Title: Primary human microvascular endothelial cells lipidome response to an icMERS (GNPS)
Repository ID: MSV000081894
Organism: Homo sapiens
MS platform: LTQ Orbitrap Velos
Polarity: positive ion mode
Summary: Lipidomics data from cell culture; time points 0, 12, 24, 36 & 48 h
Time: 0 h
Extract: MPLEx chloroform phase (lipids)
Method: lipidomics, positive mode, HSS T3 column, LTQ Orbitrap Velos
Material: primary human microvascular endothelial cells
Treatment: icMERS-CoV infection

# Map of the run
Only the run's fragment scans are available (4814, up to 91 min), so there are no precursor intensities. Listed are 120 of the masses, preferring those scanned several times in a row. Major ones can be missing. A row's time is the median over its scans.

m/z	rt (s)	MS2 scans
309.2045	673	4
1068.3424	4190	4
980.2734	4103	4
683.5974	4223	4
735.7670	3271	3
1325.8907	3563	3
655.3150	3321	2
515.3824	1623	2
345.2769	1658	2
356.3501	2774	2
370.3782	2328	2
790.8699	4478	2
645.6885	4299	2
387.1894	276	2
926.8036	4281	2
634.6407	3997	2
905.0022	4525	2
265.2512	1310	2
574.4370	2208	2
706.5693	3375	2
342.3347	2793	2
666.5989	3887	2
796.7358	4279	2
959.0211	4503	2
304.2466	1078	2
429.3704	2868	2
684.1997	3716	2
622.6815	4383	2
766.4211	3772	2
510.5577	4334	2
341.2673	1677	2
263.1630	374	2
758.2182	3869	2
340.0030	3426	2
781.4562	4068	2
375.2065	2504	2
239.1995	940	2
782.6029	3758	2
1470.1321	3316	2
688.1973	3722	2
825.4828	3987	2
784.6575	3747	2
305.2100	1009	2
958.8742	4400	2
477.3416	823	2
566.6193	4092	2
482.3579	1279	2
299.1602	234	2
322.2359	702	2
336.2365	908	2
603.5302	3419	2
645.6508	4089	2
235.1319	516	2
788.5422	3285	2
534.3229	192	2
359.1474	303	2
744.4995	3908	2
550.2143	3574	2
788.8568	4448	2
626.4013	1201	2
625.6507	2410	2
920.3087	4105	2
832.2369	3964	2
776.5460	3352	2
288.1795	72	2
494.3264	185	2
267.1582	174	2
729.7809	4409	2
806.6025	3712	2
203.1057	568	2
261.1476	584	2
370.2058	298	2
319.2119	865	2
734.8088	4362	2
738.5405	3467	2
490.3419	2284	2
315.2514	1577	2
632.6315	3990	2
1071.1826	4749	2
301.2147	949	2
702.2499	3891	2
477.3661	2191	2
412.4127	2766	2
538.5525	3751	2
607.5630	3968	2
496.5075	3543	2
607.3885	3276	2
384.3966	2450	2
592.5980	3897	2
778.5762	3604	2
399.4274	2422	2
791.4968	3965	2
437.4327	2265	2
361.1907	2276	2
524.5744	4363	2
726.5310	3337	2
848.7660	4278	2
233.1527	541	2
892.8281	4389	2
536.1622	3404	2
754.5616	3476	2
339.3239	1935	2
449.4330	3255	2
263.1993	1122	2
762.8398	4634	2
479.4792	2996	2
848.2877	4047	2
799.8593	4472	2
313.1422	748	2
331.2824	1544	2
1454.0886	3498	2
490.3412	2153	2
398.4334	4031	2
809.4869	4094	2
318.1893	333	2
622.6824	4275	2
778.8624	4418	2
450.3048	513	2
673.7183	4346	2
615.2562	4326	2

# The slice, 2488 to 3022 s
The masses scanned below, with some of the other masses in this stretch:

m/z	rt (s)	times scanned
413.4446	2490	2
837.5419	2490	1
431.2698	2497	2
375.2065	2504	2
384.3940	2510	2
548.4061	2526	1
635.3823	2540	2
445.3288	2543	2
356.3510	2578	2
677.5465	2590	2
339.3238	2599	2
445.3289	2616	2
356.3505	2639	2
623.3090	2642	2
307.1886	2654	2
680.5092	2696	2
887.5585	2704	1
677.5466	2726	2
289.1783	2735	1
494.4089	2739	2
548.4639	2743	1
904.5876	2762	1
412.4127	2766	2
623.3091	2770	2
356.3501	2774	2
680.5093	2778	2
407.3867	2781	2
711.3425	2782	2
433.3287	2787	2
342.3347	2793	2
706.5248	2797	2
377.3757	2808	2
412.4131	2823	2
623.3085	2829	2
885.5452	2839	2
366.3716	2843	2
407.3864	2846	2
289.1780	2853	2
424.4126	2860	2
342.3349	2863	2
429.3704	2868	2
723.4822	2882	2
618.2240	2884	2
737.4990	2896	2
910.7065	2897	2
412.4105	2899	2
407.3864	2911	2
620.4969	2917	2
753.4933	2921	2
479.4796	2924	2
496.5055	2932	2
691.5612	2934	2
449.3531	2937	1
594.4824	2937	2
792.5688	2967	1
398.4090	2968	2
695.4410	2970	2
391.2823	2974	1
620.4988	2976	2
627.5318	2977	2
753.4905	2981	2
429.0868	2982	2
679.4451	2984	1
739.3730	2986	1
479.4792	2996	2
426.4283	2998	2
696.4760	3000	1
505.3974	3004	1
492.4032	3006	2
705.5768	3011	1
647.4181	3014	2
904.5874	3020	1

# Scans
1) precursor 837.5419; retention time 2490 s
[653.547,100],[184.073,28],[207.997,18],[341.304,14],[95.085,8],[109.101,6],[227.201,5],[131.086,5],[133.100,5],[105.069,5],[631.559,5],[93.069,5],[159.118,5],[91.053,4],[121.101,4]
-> By mass alone: 109.101 C8H13+, 95.085 C7H11+.

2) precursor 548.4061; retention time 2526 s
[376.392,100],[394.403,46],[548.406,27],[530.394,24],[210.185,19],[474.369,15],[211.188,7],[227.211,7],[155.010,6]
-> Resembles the [M+H]+ spectrum of LPE O-18:2 (m/z 464.3136); the precursor differs by +C6H12. That gives C29H58NO6P ([M+H]+). The scaffold is a hypothesis.
Annotated peaks: m/z 155.010 C3H8O5P+; m/z 376.392 C26H50N+ (loss of C3H9O6P); m/z 394.403 C26H52NO+ (loss of C3H7O5P); m/z 474.369 C26H53NO4P+ (loss of C3H6O2); m/z 530.394 C29H57NO5P+ (loss of H2O); m/z 548.406 precursor

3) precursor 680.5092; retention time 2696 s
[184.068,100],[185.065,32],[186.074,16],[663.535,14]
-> Ion formula probably C36H73NO8P+. The selected precursor is its M+2 isotope peak.

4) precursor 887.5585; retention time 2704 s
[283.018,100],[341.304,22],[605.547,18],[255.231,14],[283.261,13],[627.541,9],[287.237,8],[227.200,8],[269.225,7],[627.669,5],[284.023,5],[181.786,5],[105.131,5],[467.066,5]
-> Ion C45H85NaO13P+, likely [M+Na]+ of C45H85O13P; structure open. Likely class: Glycerophospholipids.
Annotated peaks: m/z 227.200 C14H27O2+; m/z 255.231 C16H31O2+; m/z 269.225 C20H29+; m/z 283.018 C6H13NaO9P+; m/z 283.261 C18H35O2+; m/z 287.237 C20H31O+; m/z 341.304 C21H41O3+; m/z 627.541 C36H77NaO4P+

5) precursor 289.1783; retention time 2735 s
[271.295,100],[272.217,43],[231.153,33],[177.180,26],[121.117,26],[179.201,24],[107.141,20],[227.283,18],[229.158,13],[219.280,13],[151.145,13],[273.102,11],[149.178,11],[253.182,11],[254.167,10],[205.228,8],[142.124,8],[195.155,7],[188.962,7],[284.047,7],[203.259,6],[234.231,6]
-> Ion formula probably C18H25O3+. This scan alone may not settle the call. Some main peaks are unassigned, so the spectrum may be mixed.

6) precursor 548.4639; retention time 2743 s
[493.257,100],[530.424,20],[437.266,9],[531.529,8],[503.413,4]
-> Ion formula probably C34H62NO4+. This scan alone may not settle the call. Some main peaks are unassigned, so the spectrum may be mixed.

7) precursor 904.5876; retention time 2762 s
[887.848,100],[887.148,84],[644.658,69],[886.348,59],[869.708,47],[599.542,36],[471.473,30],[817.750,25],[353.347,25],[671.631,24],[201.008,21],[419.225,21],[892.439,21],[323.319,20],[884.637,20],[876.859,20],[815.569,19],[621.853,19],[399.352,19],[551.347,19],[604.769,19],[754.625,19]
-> Ion formula probably C47H87NO13P+.

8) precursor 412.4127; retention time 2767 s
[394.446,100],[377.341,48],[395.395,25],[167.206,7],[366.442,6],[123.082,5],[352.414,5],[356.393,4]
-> Ion formula probably C26H54NO2+. This scan alone may not settle the call. Some main peaks are unassigned, so the spectrum may be mixed.

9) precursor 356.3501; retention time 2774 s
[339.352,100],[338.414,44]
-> Ion formula probably C22H46NO2+.

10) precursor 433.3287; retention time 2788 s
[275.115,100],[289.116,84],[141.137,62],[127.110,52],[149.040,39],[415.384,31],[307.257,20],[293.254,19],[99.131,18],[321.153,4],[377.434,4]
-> Ion formula probably C27H45O4+. This scan alone may not settle the call. Some main peaks are unassigned, so the spectrum may be mixed.

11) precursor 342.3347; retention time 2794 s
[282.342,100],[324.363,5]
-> Ion formula C21H44NO2+; adduct and structure open. This scan alone may not settle the call. Some main peaks are unassigned, so the spectrum may be mixed.

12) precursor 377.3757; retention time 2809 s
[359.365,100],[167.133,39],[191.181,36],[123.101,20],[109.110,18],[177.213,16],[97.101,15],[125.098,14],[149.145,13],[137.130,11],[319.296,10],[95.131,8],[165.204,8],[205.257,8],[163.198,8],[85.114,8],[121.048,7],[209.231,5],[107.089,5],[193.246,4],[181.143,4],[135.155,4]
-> Ion formula probably C26H49O+.

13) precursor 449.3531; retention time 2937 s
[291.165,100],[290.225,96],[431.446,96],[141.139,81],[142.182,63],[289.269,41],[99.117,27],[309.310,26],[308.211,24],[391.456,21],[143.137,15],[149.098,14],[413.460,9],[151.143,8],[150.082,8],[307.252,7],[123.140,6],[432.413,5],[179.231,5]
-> By mass alone: 141.139 C8H17N2+, 99.117 C7H15+.

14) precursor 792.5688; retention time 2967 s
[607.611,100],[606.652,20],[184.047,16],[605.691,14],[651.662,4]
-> Ion formula probably C42H83NO10P+. This scan alone may not settle the call.

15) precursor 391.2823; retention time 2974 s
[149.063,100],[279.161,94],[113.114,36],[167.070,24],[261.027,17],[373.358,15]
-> Ion C24H39O4+, likely [M+H]+ of C24H38O4; structure open. Some main peaks are unassigned, so the spectrum may be mixed.

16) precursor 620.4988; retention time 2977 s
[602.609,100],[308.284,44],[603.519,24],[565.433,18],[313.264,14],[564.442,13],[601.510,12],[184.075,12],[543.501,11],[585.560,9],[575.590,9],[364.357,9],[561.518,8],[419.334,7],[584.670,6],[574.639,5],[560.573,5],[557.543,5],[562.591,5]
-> Ion formula probably C34H71NO6P+.

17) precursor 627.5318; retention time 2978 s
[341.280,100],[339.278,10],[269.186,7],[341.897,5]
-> Ion formula C41H71O4+; adduct and structure open. This scan alone may not settle the call. Some main peaks are unassigned, so the spectrum may be mixed.

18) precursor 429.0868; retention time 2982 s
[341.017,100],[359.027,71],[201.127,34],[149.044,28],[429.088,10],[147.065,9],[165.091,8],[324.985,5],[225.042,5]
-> Likely siloxane background ion.

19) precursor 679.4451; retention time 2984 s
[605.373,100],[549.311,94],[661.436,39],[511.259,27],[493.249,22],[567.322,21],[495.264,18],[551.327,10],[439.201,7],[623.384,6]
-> Tentative formulas, best first: C42H64O5P+, score 0.45; C32H63N4O11+, score 0.15. Neutral losses: H2O to 661.436.

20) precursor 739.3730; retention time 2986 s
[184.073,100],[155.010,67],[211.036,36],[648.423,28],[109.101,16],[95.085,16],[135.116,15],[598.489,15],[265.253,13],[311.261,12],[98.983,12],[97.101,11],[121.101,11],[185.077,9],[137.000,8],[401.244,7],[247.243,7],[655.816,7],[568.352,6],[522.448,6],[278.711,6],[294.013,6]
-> By mass alone: 135.116 C10H15+, 121.101 C9H13+, 109.101 C8H13+, 97.101 C7H13+, 95.085 C7H11+.

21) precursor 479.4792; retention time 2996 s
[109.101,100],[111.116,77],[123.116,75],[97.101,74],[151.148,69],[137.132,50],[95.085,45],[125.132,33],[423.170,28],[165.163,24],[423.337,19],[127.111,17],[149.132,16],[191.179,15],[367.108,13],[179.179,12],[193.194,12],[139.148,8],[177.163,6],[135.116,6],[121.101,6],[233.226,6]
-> Ion formula probably C32H63O2+. This scan alone may not settle the call.
Annotated peaks: m/z 95.085 C7H11+; m/z 97.101 C7H13+; m/z 109.101 C8H13+; m/z 111.116 C8H15+; m/z 121.101 C9H13+; m/z 123.116 C9H15+; m/z 125.132 C9H17+; m/z 127.111 C8H15O+; m/z 135.116 C10H15+; m/z 137.132 C10H17+; m/z 139.148 C10H19+; m/z 149.132 C11H17+; m/z 151.148 C11H19+; m/z 165.163 C12H21+; m/z 177.163 C13H21+; m/z 179.179 C13H23+; m/z 191.179 C14H23+; m/z 193.194 C14H25+; m/z 233.226 C17H29+

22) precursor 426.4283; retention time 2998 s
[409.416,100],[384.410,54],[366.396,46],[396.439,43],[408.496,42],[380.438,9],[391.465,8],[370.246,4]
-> Ion formula C27H56NO2+; adduct and structure open. This scan alone may not settle the call. Some main peaks are unassigned, so the spectrum may be mixed.

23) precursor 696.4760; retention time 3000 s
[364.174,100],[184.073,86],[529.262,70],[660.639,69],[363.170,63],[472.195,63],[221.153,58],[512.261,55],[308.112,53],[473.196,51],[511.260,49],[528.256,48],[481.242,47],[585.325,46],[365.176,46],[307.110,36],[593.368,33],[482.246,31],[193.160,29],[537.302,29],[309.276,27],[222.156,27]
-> No annotation.

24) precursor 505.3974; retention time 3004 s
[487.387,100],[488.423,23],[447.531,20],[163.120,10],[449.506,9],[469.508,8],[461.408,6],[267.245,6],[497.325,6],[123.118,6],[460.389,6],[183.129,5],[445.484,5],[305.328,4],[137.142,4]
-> Ion formula probably C30H53N2O4+.
Annotated peaks: m/z 461.408 C29H53N2O2+ (loss of CO2); m/z 487.387 C30H51N2O3+ (loss of H2O)

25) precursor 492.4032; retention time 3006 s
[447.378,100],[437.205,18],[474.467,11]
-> Ion formula probably C30H54NO4+. This scan alone may not settle the call. Some main peaks are unassigned, so the spectrum may be mixed.

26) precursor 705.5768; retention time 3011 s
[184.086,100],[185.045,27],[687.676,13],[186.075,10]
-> Ion formula probably C40H82O7P+. This scan alone may not settle the call.

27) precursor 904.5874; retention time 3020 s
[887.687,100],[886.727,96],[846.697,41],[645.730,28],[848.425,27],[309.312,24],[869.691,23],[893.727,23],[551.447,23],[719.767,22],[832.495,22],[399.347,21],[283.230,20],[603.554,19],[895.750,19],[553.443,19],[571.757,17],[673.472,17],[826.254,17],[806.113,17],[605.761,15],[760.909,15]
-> Ion formula probably C47H87NO13P+. Some main peaks are unassigned, so the spectrum may be mixed.

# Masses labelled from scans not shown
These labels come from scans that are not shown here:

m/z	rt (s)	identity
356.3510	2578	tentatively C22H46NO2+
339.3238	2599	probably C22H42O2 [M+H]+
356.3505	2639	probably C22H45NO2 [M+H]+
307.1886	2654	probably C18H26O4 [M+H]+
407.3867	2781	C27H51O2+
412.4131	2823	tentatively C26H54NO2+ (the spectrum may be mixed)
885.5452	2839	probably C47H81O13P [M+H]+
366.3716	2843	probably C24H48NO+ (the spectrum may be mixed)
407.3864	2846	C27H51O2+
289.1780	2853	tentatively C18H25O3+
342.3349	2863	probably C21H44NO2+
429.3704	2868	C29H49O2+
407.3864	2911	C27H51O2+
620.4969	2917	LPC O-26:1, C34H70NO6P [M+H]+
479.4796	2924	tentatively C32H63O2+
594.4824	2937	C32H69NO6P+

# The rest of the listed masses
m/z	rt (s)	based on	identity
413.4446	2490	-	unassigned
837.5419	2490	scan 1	unassigned
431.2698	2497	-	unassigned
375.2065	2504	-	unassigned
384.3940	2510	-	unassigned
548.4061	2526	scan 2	probably C29H58NO6P [M+H]+
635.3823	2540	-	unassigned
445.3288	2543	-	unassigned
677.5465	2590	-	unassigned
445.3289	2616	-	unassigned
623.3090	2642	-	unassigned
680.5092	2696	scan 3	perhaps an isotope peak of C36H73NO8P+
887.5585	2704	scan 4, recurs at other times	probably C45H85O13P [M+Na]+ (perhaps background, or a peak's tail)
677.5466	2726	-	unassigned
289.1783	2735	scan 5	tentatively C18H25O3+ (the spectrum may be mixed)
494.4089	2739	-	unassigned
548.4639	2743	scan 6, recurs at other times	tentatively C34H62NO4+ (the spectrum may be mixed) (perhaps background, or a peak's tail)
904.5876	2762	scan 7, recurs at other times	tentatively C47H87NO13P+ (perhaps background, or a peak's tail)
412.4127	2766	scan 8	tentatively C26H54NO2+ (the spectrum may be mixed)
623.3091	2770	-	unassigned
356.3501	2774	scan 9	tentatively C22H46NO2+
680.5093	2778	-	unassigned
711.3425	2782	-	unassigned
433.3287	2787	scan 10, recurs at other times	tentatively C27H45O4+ (the spectrum may be mixed) (perhaps background, or a peak's tail)
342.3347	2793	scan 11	probably C21H44NO2+ (the spectrum may be mixed)
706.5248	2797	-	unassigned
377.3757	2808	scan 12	tentatively C26H49O+
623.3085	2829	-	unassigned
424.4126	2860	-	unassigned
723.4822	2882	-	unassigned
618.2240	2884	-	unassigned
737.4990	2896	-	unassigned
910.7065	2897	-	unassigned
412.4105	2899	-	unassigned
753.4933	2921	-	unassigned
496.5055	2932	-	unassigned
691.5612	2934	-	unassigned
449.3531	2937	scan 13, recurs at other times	unassigned (perhaps background, or a peak's tail)
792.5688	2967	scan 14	tentatively C42H83NO10P+
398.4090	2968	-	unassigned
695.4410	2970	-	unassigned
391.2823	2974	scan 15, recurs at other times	probably C24H38O4 [M+H]+ (the spectrum may be mixed) (perhaps background, or a peak's tail)
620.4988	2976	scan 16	tentatively C34H71NO6P+
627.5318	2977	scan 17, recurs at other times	probably C41H71O4+ (the spectrum may be mixed) (perhaps background, or a peak's tail)
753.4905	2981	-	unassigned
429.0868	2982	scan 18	probably a siloxane background ion
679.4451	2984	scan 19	unassigned
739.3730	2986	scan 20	unassigned
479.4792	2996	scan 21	tentatively C32H63O2+
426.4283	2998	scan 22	probably C27H56NO2+ (the spectrum may be mixed)
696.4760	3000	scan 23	unassigned
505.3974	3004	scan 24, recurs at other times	tentatively C30H53N2O4+ (perhaps background, or a peak's tail)
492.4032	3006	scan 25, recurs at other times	tentatively C30H54NO4+ (the spectrum may be mixed) (perhaps background, or a peak's tail)
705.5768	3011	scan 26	tentatively C40H82O7P+
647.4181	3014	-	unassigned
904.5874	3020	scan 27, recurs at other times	tentatively C47H87NO13P+ (the spectrum may be mixed) (perhaps background, or a peak's tail)